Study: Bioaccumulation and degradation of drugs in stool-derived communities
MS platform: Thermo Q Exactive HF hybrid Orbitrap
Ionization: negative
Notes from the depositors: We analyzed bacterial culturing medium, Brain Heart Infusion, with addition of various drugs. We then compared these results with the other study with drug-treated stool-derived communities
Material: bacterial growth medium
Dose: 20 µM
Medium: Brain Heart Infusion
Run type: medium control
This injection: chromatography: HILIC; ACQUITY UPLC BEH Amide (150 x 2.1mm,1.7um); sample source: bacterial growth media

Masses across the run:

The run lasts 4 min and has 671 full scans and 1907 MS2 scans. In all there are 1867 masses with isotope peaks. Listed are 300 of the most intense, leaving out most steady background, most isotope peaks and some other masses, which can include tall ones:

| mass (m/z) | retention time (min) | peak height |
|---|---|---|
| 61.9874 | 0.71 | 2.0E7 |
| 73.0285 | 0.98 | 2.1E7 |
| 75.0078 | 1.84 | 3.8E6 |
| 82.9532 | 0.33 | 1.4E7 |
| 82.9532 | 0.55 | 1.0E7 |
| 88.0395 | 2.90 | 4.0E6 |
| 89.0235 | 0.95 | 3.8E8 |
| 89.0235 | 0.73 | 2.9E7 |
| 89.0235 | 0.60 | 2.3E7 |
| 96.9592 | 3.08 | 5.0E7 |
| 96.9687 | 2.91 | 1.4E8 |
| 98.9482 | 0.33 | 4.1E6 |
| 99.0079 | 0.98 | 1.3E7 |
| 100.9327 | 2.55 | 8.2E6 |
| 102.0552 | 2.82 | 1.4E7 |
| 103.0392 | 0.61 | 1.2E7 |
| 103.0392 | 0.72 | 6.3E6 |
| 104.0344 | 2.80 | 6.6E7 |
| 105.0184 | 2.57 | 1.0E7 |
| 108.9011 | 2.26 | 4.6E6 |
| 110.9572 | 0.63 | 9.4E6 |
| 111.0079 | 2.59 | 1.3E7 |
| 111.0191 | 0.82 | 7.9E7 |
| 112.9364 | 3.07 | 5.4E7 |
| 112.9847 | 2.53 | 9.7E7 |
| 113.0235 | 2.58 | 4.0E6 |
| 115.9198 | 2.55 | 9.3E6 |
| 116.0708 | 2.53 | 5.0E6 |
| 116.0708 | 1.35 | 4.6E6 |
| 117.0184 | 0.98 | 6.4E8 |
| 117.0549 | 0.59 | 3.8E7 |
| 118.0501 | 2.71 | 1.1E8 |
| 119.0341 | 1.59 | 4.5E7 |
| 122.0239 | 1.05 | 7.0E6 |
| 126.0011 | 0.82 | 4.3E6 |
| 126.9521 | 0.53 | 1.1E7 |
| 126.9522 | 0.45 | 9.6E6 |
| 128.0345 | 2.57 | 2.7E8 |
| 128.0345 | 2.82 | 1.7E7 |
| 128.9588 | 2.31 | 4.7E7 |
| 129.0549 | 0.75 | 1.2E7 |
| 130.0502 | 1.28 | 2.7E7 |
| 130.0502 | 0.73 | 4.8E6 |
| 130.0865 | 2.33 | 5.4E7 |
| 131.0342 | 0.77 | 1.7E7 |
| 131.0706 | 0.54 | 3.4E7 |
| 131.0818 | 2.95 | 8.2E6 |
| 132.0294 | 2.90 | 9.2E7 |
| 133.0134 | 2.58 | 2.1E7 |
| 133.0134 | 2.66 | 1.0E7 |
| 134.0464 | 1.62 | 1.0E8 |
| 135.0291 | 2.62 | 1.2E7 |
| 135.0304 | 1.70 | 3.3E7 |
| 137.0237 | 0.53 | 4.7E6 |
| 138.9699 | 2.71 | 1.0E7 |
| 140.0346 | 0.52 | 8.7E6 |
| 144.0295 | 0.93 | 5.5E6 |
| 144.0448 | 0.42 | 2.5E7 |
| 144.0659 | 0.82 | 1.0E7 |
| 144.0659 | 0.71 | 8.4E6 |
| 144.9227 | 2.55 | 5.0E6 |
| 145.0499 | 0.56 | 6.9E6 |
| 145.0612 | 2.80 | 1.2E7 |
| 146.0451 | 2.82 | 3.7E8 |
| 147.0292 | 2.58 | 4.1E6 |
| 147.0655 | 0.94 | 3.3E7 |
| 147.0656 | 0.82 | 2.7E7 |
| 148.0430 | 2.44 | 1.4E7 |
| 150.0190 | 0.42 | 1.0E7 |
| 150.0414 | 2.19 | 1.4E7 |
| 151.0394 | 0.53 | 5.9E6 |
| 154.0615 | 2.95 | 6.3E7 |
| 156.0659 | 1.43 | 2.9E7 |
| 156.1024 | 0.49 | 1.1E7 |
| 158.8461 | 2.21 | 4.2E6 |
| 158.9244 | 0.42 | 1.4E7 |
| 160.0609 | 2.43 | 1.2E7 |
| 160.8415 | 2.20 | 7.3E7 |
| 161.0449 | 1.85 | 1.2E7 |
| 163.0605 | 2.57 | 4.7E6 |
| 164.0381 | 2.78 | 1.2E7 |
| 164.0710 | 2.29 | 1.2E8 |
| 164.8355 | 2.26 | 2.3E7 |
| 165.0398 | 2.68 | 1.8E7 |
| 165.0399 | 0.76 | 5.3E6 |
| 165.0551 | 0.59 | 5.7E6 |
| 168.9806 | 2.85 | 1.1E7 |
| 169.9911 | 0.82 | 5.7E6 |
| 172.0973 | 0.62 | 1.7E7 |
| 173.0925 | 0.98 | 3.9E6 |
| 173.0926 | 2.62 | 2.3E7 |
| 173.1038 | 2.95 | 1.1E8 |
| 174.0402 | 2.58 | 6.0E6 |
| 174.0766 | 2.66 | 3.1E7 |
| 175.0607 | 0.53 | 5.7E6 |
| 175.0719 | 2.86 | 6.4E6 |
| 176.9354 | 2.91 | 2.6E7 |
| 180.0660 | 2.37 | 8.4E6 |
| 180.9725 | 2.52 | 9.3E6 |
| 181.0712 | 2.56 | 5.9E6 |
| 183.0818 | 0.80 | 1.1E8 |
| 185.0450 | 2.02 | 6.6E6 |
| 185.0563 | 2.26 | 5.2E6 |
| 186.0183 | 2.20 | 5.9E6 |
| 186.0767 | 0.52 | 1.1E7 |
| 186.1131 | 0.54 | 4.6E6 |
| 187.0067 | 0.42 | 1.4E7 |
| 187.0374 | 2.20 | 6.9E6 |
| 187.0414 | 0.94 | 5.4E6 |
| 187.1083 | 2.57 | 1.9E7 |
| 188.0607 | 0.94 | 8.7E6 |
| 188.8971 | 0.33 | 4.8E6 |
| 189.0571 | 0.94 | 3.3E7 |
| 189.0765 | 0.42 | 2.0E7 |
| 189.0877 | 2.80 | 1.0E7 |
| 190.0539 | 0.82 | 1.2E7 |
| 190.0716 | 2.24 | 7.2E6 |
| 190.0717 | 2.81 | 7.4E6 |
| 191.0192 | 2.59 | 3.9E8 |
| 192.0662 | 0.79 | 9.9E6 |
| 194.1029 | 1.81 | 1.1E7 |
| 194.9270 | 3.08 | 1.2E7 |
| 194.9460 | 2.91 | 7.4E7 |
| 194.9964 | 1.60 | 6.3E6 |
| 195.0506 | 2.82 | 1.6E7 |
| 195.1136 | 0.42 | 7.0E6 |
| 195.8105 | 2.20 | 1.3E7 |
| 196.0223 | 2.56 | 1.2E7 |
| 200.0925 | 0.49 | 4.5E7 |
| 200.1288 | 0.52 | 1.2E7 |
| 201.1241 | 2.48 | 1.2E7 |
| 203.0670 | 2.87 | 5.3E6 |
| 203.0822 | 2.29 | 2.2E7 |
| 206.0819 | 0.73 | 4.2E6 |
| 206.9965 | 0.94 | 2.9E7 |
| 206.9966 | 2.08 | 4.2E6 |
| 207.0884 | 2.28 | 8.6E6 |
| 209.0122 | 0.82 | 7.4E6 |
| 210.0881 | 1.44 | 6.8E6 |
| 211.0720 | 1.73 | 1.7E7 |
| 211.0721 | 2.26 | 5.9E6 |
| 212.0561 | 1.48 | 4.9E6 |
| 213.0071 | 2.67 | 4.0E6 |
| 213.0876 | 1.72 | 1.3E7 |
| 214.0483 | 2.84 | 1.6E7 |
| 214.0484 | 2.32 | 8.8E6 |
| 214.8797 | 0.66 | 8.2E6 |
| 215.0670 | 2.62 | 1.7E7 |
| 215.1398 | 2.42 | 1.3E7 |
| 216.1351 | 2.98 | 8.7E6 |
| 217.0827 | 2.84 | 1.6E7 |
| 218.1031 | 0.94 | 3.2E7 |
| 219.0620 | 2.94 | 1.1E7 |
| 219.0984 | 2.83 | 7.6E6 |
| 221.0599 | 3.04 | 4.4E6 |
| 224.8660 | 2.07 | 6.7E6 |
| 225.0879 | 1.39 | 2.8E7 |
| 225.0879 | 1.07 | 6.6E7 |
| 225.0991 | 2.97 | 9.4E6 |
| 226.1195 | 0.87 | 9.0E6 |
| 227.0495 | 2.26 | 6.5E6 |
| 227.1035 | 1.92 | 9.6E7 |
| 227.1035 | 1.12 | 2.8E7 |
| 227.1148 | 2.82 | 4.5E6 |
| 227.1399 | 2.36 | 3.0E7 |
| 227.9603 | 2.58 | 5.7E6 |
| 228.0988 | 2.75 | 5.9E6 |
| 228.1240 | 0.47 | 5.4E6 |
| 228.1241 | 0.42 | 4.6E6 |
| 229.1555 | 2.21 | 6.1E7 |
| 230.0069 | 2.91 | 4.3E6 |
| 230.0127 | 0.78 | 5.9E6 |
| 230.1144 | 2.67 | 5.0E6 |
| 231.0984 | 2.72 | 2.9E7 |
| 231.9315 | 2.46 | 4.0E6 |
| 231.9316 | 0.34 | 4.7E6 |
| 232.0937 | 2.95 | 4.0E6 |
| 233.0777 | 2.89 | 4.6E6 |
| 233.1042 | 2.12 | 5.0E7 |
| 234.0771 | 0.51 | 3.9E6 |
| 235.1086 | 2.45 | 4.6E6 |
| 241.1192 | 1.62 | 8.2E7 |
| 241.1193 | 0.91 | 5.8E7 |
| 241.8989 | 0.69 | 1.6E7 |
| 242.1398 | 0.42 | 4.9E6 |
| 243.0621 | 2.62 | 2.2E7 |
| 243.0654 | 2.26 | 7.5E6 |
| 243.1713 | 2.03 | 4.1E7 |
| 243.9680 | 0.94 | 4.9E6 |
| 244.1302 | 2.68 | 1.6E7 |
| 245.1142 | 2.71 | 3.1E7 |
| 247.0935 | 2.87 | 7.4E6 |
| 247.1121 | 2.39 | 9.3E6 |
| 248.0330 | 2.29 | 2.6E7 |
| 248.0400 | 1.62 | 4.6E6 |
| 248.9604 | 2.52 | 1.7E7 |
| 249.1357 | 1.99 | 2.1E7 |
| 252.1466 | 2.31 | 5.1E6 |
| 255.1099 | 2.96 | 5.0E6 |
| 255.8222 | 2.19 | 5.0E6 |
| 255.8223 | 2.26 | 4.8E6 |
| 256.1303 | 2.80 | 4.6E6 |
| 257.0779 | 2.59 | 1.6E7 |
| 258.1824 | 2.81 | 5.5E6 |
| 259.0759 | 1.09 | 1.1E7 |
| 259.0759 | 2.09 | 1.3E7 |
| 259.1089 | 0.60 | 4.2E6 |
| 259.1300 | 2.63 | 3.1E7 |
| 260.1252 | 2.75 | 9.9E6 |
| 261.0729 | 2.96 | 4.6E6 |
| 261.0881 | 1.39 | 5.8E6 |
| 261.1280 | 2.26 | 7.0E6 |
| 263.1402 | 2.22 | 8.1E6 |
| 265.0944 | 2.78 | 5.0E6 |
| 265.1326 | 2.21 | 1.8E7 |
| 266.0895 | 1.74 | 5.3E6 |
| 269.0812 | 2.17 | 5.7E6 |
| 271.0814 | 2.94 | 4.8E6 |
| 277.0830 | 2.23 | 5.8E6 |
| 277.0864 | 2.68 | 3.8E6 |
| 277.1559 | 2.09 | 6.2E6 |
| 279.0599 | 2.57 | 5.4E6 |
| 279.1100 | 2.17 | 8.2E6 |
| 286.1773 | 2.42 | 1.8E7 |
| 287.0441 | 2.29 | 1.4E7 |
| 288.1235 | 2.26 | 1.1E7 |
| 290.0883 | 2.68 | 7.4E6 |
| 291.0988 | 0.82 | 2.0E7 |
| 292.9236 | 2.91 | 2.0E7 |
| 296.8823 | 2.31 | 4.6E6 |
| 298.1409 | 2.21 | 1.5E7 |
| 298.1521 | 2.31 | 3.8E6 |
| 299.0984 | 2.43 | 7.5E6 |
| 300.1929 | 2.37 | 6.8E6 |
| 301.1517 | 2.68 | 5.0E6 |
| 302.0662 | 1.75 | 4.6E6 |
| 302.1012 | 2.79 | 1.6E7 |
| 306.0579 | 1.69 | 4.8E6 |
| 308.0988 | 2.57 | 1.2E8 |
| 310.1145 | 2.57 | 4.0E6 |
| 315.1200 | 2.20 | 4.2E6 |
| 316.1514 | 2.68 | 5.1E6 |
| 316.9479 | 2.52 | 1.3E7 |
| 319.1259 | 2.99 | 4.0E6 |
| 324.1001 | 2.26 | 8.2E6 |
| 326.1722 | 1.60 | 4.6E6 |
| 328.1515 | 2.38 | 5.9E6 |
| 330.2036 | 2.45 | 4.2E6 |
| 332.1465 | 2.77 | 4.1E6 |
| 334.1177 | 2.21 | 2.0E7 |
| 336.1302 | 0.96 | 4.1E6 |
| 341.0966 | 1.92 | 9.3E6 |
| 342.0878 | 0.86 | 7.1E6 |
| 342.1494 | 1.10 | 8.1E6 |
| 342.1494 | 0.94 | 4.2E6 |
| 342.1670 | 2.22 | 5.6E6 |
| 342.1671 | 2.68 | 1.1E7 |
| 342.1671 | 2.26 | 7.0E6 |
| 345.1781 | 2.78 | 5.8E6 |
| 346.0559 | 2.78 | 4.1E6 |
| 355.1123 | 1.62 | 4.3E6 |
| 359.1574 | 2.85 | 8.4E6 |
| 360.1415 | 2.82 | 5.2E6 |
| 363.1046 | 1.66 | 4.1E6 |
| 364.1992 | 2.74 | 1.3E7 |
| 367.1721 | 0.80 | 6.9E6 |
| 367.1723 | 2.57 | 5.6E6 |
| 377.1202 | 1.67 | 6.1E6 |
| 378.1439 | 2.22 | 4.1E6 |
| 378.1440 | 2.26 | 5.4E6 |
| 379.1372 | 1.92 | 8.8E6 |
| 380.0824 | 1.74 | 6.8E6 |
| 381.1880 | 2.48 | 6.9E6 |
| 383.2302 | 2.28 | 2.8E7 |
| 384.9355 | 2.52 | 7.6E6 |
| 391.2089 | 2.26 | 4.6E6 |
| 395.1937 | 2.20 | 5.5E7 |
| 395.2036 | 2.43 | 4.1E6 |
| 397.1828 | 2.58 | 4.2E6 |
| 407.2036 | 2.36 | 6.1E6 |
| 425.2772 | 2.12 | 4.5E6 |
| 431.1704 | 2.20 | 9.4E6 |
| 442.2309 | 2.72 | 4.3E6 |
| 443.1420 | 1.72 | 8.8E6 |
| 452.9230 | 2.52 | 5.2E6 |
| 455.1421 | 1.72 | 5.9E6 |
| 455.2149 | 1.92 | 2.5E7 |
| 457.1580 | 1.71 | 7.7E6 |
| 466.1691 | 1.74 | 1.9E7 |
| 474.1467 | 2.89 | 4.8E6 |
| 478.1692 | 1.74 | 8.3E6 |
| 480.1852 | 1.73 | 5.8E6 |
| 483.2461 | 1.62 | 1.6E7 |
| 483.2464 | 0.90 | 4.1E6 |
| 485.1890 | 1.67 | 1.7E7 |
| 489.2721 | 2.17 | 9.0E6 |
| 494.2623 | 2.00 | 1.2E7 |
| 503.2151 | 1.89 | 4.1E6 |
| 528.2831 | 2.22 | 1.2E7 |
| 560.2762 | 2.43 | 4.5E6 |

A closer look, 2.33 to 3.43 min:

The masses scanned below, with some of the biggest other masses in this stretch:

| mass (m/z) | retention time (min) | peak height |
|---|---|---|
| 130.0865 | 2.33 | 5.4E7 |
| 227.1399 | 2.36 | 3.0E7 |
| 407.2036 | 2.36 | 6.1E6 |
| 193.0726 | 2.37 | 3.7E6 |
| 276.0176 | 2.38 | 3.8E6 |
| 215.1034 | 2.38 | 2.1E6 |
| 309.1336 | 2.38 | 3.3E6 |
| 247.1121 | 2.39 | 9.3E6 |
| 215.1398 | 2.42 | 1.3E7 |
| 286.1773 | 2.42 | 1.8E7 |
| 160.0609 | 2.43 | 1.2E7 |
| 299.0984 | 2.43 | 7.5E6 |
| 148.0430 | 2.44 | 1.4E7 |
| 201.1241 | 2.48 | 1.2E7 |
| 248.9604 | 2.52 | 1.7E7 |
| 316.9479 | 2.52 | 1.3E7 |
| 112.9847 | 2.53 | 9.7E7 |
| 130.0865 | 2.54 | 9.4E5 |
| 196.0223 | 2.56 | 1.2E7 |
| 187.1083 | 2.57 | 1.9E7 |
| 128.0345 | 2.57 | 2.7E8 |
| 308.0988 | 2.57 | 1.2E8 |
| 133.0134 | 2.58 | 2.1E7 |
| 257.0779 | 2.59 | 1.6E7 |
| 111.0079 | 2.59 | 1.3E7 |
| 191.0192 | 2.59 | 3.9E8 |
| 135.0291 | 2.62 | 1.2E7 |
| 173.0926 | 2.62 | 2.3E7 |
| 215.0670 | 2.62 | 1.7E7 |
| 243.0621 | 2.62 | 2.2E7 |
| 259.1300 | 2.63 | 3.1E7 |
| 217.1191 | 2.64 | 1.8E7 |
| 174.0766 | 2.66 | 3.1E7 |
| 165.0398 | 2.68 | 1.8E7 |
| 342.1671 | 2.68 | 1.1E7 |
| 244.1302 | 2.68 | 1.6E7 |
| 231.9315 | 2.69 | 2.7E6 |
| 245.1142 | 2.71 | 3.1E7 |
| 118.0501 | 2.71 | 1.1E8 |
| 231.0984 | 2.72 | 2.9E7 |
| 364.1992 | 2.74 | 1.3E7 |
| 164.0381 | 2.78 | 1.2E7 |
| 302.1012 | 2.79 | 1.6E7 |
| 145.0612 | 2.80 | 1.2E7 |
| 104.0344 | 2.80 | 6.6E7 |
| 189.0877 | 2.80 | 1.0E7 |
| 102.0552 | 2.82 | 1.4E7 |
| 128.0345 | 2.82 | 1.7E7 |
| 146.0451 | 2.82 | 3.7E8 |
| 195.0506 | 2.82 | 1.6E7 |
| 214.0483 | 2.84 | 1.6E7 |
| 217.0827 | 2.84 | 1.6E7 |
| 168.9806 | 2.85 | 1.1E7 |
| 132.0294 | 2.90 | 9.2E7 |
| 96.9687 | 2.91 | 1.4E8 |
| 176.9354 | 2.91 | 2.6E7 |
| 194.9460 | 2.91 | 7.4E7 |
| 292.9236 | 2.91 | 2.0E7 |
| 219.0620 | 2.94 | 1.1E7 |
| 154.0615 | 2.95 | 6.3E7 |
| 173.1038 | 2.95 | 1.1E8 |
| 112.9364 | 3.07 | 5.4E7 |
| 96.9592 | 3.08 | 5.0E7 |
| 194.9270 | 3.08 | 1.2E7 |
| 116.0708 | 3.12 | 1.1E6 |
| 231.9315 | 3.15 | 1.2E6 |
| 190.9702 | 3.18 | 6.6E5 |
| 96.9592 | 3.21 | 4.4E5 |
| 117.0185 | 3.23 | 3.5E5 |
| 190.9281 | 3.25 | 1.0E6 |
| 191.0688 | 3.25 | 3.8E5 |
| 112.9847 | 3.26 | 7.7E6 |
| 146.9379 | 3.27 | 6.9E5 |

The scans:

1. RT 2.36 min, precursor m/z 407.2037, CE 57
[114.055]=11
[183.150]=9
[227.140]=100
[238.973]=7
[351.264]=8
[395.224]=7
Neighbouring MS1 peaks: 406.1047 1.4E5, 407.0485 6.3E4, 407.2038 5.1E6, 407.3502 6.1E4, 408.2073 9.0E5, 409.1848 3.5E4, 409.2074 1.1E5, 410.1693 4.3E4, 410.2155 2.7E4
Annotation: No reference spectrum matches. Formula candidates: C17H31N2O9-, score 0.24. Losses from the precursor: C6H12O6 to 227.140.

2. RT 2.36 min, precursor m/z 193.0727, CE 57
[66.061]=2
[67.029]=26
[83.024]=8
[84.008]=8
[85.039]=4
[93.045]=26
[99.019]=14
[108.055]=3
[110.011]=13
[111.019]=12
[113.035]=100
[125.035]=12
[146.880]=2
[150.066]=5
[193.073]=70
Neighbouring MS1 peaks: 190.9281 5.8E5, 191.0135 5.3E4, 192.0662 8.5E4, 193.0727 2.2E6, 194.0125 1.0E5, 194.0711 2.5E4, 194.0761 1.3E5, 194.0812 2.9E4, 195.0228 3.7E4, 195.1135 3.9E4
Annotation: [M-H]- of C8H10N4O2; a weak lead is Cyclo(-Gly-His), O=C1CNC(=O)C(Cc2cnc[nH]2)N1 or something close to it. Estimated probability 0.65. Likely class: Carboxylic acids and derivatives.
Peak formulas, by exact mass: 67.029 C3H3N2- loss of C5H6N2O2 | 83.024 C3H3N2O- loss of C5H6N2O | 84.008 C3H2NO2- loss of C5H7N3 | 85.039 C3H5N2O- loss of C5H4N2O | 93.045 C5H5N2- loss of C3H4N2O2 | 99.019 C3H3N2O2- loss of C5H6N2 | 111.019 C4H3N2O2- loss of C4H6N2 | 113.035 C4H5N2O2- loss of C4H4N2 | 125.035 C5H5N2O2- loss of C3H4N2 | 150.066 C7H8N3O- loss of HNCO | 193.073 C8H9N4O2- precursor

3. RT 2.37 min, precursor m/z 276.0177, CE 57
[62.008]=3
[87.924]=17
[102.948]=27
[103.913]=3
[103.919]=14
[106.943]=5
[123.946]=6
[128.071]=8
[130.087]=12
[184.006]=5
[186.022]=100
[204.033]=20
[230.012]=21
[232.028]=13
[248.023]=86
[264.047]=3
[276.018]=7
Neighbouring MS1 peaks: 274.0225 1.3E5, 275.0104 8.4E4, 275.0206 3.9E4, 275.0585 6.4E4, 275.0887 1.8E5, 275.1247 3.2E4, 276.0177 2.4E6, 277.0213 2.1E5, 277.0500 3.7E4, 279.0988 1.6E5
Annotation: Ion formula probably C9H10NO7S-. Estimated probability 0.67.
Peak formulas, by exact mass: 128.071 C6H10NO2- loss of C3O5S | 184.006 C7H6NO3S- loss of C2H4O4 | 186.022 C7H8NO3S- loss of C2H2O4 | 204.033 C7H10NO4S- loss of C2O3 | 230.012 C8H8NO5S- loss of CH2O2 | 232.028 C8H10NO5S- loss of CO2 | 248.023 C8H10NO6S- loss of CO | 276.018 C9H10NO7S- precursor

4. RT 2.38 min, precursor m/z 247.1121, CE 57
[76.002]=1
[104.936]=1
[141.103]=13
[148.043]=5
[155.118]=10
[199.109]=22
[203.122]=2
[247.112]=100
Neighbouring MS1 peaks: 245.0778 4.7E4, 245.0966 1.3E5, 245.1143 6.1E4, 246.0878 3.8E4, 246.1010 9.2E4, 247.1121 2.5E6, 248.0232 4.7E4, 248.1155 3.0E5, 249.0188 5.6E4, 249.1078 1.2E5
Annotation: [M-H]- of C10H20N2O3S; probably CSCCC(NC(=O)C(N)C(C)C)C(=O)O or a near isomer. Estimated probability 0.84.
Peak formulas, by exact mass: 141.103 C7H13N2O- loss of C3H6O2S | 148.043 C5H10NO2S- loss of C5H9NO | 155.118 C8H15N2O- loss of C2H4O2S | 199.109 C9H15N2O3- loss of CH4S | 203.122 C9H19N2OS- loss of CO2 | 247.112 C10H19N2O3S- precursor

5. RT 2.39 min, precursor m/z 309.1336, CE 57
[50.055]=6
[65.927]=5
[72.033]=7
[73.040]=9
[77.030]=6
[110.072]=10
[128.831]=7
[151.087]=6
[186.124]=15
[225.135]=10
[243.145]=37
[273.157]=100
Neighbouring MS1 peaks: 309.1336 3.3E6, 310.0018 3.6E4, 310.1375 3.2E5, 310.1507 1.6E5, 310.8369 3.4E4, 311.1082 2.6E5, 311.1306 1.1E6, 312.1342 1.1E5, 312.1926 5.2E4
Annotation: C11H22ClN4O4-; most likely C11H22N4O4 as [M+Cl]-. No structure assigned. Estimated probability 0.70.
Possible structures for C11H22N4O4 [M+Cl]- (probability): CC(C)CC(NC(=O)C(N)CO)C(=O)NCC(N)=O: 0.15 | CCC(C)C(NC(=O)C(N)CO)C(=O)NCC(N)=O (in silico): 0.06 | something else: 0.79
Peak formulas, by exact mass: 73.040 C2H5N2O- | 110.072 C5H8N3- loss of C6H14ClNO4 | 186.124 C8H16N3O2- loss of C3H6ClNO2 | 243.145 C10H19N4O3- loss of CH3ClO | 273.157 C11H21N4O4- loss of HCl

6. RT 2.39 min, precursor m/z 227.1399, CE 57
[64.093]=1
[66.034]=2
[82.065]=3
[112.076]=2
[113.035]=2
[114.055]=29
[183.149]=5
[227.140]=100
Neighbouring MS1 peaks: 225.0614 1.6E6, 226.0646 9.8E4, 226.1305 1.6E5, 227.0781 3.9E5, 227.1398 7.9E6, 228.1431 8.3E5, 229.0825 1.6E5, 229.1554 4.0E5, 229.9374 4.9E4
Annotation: [M-H]- of C11H20N2O3; probably Leucylproline, CC(C)CC(N)C(=O)N1CCCC1C(=O)O or a near isomer. Estimated probability 0.74. Likely class: Carboxylic acids and derivatives.
Peak formulas, by exact mass: 66.034 C4H4N- loss of C7H15NO3 | 82.065 C5H8N- loss of C6H11NO3 | 112.076 C6H10NO- loss of C5H9NO2 | 113.035 C4H5N2O2- loss of C7H14O | 114.055 C5H8NO2- loss of C6H11NO | 183.149 C10H19N2O- loss of CO2 | 227.140 C11H19N2O3- precursor

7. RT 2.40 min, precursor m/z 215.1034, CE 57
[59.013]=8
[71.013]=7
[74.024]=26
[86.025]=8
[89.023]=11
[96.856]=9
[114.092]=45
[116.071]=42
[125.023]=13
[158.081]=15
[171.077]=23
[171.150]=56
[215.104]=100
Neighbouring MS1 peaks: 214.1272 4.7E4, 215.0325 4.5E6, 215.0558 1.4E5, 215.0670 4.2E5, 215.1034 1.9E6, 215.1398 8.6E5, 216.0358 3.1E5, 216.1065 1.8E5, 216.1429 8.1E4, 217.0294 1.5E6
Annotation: C9H15N2O4-; most likely C9H16N2O4 as [M-H]-. No structure assigned. Estimated probability 0.86. Likely class: Carboxylic acids and derivatives. The spectrum may be mixed.
Peak formulas, by exact mass: 59.013 C2H3O2- loss of C7H12N2O2 | 71.013 C3H3O2- loss of C6H12N2O2 | 74.024 C2H4NO2- loss of C7H11NO2 | 86.025 C3H4NO2- loss of C6H11NO2 | 89.023 C3H5O3- loss of C6H10N2O | 114.092 C6H12NO- loss of C3H3NO3 | 116.071 C5H10NO2- loss of C4H5NO2 | 125.023 C6H5O3- loss of C3H10N2O | 158.081 C7H12NO3- loss of C2H3NO | 171.077 C7H11N2O3- loss of C2H4O | 215.104 C9H15N2O4- precursor

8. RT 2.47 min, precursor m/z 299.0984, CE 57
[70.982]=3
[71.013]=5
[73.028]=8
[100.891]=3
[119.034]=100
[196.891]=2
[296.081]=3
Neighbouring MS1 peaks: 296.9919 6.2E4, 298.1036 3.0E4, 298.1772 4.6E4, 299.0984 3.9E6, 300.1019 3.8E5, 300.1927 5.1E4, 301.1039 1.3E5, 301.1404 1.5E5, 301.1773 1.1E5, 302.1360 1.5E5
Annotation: Ion formula probably C10H19O10-. Another ion of the same compound would help confirm this. Estimated probability 0.84.
Peak formulas, by exact mass: 71.013 C3H3O2- | 73.028 C3H5O2- | 119.034 C4H7O4- loss of C6H12O6

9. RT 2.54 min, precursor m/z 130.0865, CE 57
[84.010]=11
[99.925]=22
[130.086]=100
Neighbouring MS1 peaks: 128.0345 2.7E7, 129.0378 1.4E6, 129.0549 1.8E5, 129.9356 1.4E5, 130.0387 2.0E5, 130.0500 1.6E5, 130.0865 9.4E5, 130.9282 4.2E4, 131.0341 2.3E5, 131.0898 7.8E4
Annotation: Ion formula probably C6H12NO2-. A better scan would help confirm this.

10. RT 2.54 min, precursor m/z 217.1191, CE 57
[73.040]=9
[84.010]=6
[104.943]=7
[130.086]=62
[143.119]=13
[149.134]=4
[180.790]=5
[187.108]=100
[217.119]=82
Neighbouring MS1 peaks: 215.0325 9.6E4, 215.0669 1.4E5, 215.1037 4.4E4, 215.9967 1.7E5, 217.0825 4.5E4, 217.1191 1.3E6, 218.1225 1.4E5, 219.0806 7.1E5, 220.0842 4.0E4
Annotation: [M-H]- of C9H18N2O4; probably Serylleucine, CC(C)CC(NC(=O)C(N)CO)C(=O)O or a near isomer. Estimated probability 0.72.
Possible structures for C9H18N2O4 [M-H]- (probability): Serylleucine, CC(C)CC(NC(=O)C(N)CO)C(=O)O: 0.39 | Ser-Ile, CCC(C)C(NC(=O)C(N)CO)C(=O)O: 0.12 | something else: 0.49
Peak formulas, by exact mass: 73.040 C2H5N2O- loss of C7H12O3 | 84.010 C3H2NO2- loss of C6H15NO2 | 130.086 C6H12NO2- loss of C3H5NO2 | 143.119 C7H15N2O- loss of C2H2O3 | 187.108 C8H15N2O3- loss of CH2O | 217.119 C9H17N2O4- precursor

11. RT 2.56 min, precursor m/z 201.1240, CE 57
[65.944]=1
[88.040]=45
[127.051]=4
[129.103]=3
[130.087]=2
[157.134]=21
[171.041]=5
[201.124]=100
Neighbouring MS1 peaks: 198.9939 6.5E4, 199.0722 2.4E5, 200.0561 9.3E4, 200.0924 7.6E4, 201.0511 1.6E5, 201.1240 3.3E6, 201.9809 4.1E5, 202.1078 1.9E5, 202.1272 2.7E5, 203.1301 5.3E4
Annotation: C9H17N2O3-; most likely C9H18N2O3 as [M-H]-. No structure assigned. Estimated probability 0.88. Likely class: Carboxylic acids and derivatives.
Peak formulas, by exact mass: 88.040 C3H6NO2- loss of C6H11NO | 127.051 C5H7N2O2- loss of C4H10O | 129.103 C6H13N2O- loss of C3H4O2 | 157.134 C8H17N2O- loss of CO2 | 201.124 C9H17N2O3- precursor

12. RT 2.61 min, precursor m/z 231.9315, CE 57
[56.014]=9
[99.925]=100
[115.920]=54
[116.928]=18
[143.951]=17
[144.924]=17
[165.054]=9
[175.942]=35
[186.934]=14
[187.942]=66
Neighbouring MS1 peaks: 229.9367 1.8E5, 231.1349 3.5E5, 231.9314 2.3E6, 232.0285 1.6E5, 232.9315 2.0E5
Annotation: Likely inorganic or metal-containing ion. Estimated probability 0.80.

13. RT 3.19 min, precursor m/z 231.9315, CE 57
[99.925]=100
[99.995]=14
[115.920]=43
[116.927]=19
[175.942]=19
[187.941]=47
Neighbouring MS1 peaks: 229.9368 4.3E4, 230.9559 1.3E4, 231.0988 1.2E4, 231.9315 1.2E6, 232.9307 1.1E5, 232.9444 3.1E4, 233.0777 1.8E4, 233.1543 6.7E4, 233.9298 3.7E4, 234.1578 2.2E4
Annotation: Likely inorganic or metal-containing ion. Estimated probability 0.80.

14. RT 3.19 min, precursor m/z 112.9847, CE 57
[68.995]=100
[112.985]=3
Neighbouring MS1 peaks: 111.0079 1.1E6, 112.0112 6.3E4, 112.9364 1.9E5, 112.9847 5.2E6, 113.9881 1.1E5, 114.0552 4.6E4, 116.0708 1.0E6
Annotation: Tentatively Trifluoroacetic acid, O=C(O)C(F)(F)F (C2HF3O2, [M-H]-). Estimated probability 0.60.
Possible structures for C2HF3O2 [M-H]- (probability): Trifluoroacetic acid, O=C(O)C(F)(F)F: 0.60 | something else: 0.40
Peak formulas, by exact mass: 68.995 CF3- loss of CO2 | 112.985 C2F3O2- precursor

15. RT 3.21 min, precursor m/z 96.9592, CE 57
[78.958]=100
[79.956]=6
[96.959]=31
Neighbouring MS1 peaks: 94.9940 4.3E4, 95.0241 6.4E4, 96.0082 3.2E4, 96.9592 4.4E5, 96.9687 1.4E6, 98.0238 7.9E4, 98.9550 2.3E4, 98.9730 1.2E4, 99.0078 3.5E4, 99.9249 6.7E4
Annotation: Likely inorganic or metal-containing ion. Estimated probability 0.65. The spectrum may be mixed.

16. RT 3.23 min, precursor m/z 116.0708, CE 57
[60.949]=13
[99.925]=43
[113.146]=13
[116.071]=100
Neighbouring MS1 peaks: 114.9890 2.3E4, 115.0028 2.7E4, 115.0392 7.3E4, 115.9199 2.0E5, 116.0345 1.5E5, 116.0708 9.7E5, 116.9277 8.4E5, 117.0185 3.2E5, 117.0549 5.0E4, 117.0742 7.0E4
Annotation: Ion formula probably C5H10NO2-.

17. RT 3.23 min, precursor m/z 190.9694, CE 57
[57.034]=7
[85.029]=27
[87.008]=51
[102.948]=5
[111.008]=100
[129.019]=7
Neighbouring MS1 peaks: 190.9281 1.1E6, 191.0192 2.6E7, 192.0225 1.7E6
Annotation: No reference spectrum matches. No formula scored well. The spectrum may be mixed.

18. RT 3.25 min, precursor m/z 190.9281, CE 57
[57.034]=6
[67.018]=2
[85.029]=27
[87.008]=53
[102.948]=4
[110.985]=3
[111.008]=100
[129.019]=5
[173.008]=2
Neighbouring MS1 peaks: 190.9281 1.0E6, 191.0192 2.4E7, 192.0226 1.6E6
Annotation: Likely inorganic or metal-containing ion. A better scan would help confirm this. Estimated probability 0.78. The spectrum may be mixed.

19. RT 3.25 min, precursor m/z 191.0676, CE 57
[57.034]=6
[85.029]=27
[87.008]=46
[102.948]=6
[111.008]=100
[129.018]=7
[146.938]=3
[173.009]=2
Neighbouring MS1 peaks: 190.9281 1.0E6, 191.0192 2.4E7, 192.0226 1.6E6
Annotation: Ion formula probably C6H11N2O5-. Estimated probability 0.80. The spectrum may be mixed.
Peak formulas, by exact mass: 57.034 C3H5O- loss of C3H6N2O4 | 85.029 C4H5O2- loss of C2H6N2O3 | 87.008 C3H3O3- loss of C3H8N2O2 | 111.008 C5H3O3- | 129.018 C5H5O4- loss of CH6N2O

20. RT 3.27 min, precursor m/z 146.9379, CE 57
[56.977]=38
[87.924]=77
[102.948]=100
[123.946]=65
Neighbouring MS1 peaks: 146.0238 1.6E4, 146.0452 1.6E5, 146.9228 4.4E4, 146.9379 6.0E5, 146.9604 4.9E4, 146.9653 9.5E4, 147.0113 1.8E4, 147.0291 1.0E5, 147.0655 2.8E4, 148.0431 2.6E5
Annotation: Reads as iron adduct ion (FeC2H3O4-). Estimated probability 0.96.

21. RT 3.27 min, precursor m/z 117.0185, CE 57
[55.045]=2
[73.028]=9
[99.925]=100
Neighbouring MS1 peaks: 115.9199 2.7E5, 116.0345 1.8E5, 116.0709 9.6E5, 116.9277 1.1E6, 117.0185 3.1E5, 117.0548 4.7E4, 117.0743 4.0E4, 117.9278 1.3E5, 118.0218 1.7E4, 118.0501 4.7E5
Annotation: Ion formula C4H5O4-; adduct and structure open. A better scan would help confirm this. The spectrum may be mixed.

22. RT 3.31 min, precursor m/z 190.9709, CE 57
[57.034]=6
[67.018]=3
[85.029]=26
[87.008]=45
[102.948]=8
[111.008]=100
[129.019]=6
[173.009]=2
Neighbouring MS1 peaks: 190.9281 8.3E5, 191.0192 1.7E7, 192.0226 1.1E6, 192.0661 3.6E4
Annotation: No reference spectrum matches. No formula scored well. The spectrum may be mixed.

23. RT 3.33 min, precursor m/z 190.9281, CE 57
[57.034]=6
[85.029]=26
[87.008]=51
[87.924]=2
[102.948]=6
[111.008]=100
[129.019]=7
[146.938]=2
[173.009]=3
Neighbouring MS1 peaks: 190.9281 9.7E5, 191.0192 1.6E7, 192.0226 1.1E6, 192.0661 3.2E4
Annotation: Likely inorganic or metal-containing ion. A better scan would help confirm this. Estimated probability 0.78. The spectrum may be mixed.

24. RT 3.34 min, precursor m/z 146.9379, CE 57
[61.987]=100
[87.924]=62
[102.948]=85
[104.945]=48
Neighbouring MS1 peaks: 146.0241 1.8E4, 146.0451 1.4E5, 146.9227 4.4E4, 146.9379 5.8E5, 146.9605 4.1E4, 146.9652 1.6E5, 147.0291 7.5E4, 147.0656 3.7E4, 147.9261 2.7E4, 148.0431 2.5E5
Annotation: Likely inorganic or metal-containing ion. Estimated probability 0.80.

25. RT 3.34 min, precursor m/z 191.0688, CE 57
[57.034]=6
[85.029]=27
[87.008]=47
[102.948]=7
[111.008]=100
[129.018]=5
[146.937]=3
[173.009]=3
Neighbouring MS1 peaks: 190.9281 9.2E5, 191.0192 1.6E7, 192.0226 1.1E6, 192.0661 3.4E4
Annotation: Ion formula probably C6H11N2O5-. Estimated probability 0.80. The spectrum may be mixed.
Peak formulas, by exact mass: 57.034 C3H5O- loss of C3H6N2O4 | 85.029 C4H5O2- loss of C2H6N2O3 | 87.008 C3H3O3- loss of C3H8N2O2 | 111.008 C5H3O3- | 129.018 C5H5O4- loss of CH6N2O

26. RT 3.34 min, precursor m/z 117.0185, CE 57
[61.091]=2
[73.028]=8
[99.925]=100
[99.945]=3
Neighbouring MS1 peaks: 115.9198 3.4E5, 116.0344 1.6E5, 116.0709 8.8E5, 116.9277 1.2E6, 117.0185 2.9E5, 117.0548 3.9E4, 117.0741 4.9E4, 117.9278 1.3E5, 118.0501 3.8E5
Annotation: Ion formula probably C4H5O4-. The spectrum may be mixed.

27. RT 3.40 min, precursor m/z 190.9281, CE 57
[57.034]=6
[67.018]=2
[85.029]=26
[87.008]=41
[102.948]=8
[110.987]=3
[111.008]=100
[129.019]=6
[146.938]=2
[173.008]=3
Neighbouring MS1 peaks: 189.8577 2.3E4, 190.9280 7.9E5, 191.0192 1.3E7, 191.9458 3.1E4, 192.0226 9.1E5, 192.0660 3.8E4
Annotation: Likely inorganic or metal-containing ion. A better scan would help confirm this. Estimated probability 0.78. The spectrum may be mixed.

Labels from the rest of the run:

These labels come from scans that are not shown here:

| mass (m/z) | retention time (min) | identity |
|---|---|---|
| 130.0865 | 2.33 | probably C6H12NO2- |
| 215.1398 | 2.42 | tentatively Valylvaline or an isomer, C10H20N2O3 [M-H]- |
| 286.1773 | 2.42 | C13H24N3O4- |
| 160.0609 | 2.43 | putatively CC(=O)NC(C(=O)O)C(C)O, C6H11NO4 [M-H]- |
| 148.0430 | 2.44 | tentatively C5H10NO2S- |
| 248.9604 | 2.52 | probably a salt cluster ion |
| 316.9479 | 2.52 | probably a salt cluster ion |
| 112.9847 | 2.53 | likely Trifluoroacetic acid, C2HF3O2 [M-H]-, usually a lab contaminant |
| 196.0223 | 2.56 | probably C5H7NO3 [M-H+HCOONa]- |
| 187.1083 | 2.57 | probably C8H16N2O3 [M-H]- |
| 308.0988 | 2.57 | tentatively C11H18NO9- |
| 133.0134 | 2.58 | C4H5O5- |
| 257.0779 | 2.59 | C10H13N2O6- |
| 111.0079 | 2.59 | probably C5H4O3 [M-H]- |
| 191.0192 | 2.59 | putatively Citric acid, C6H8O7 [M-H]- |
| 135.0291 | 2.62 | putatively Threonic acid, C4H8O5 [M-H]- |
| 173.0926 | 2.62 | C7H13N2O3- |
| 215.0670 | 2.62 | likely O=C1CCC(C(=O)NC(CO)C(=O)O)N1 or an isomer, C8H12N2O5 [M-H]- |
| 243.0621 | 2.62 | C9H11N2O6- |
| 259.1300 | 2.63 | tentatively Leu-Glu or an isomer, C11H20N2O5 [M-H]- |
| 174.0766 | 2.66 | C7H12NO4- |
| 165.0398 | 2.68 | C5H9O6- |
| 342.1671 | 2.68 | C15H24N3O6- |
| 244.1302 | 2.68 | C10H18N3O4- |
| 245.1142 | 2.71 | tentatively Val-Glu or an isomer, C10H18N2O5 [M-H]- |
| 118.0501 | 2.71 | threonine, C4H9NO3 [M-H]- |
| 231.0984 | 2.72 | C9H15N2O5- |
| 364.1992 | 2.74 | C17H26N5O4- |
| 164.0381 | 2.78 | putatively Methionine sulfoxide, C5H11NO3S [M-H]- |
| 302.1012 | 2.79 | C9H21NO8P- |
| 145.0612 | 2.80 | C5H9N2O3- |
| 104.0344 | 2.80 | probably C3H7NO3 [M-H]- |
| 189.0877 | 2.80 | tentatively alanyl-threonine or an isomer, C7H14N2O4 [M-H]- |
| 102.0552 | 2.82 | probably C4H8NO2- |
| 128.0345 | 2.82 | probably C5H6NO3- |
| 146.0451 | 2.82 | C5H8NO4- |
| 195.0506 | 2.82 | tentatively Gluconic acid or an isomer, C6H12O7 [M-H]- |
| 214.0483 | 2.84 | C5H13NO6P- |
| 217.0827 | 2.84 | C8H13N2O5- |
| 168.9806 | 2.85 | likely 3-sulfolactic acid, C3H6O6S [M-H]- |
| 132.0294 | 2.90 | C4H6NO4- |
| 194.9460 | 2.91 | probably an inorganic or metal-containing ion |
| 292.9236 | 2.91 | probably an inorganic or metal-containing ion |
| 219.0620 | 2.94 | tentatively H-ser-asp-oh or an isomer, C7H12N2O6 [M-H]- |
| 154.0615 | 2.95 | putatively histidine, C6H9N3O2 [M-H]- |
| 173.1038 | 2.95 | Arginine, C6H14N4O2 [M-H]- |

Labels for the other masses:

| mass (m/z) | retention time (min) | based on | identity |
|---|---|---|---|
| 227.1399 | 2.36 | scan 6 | likely Leucylproline or an isomer, C11H20N2O3 [M-H]- |
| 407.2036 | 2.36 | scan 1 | unassigned |
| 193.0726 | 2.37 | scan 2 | tentatively Cyclo(-Gly-His) or an isomer, C8H10N4O2 [M-H]- |
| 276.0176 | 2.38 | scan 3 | tentatively C9H10NO7S- |
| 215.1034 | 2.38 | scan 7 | probably C9H16N2O4 [M-H]- (the spectrum may be mixed) |
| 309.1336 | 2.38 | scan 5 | probably C11H22N4O4 [M+Cl]- |
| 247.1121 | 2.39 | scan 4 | likely CSCCC(NC(=O)C(N)C(C)C)C(=O)O or an isomer, C10H20N2O3S [M-H]- |
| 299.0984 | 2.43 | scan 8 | tentatively C10H19O10- |
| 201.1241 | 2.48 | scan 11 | probably C9H18N2O3 [M-H]- |
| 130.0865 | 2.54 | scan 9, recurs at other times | tentatively C6H12NO2- (perhaps background, or a peak's tail) |
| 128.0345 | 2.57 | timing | probably [M-H]- of the molecule that gives 196.0223 (C5H7NO3) |
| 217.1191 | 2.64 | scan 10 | likely Serylleucine or an isomer, C9H18N2O4 [M-H]- |
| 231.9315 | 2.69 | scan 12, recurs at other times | probably an inorganic or metal-containing ion (perhaps background, or a peak's tail) |
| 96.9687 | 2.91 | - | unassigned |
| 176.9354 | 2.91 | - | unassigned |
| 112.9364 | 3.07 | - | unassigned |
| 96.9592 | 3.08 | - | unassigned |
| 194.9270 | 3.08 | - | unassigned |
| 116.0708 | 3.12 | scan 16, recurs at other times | tentatively C5H10NO2- (perhaps background, or a peak's tail) |
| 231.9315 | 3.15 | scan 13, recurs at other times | probably an inorganic or metal-containing ion (perhaps background, or a peak's tail) |
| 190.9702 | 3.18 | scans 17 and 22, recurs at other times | unassigned (perhaps background, or a peak's tail) |
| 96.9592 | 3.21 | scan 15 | probably an inorganic or metal-containing ion |
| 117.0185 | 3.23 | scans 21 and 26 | probably C4H5O4- (the spectrum may be mixed) |
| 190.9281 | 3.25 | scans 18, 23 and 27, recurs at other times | probably an inorganic or metal-containing ion (perhaps background, or a peak's tail) |
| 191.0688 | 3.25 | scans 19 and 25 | tentatively C6H11N2O5- (the spectrum may be mixed) |
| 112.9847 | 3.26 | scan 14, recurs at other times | tentatively Trifluoroacetic acid, C2HF3O2 [M-H]-, usually a lab contaminant (perhaps background, or a peak's tail) |
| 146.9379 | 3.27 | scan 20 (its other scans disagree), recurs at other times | probably an iron adduct ion (perhaps background, or a peak's tail) |

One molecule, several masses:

- At 2.56 min, 2 masses probably come from one molecule, C5H7NO3: 196.0223 [M-H+HCOONa]- and 128.0345 [M-H]-.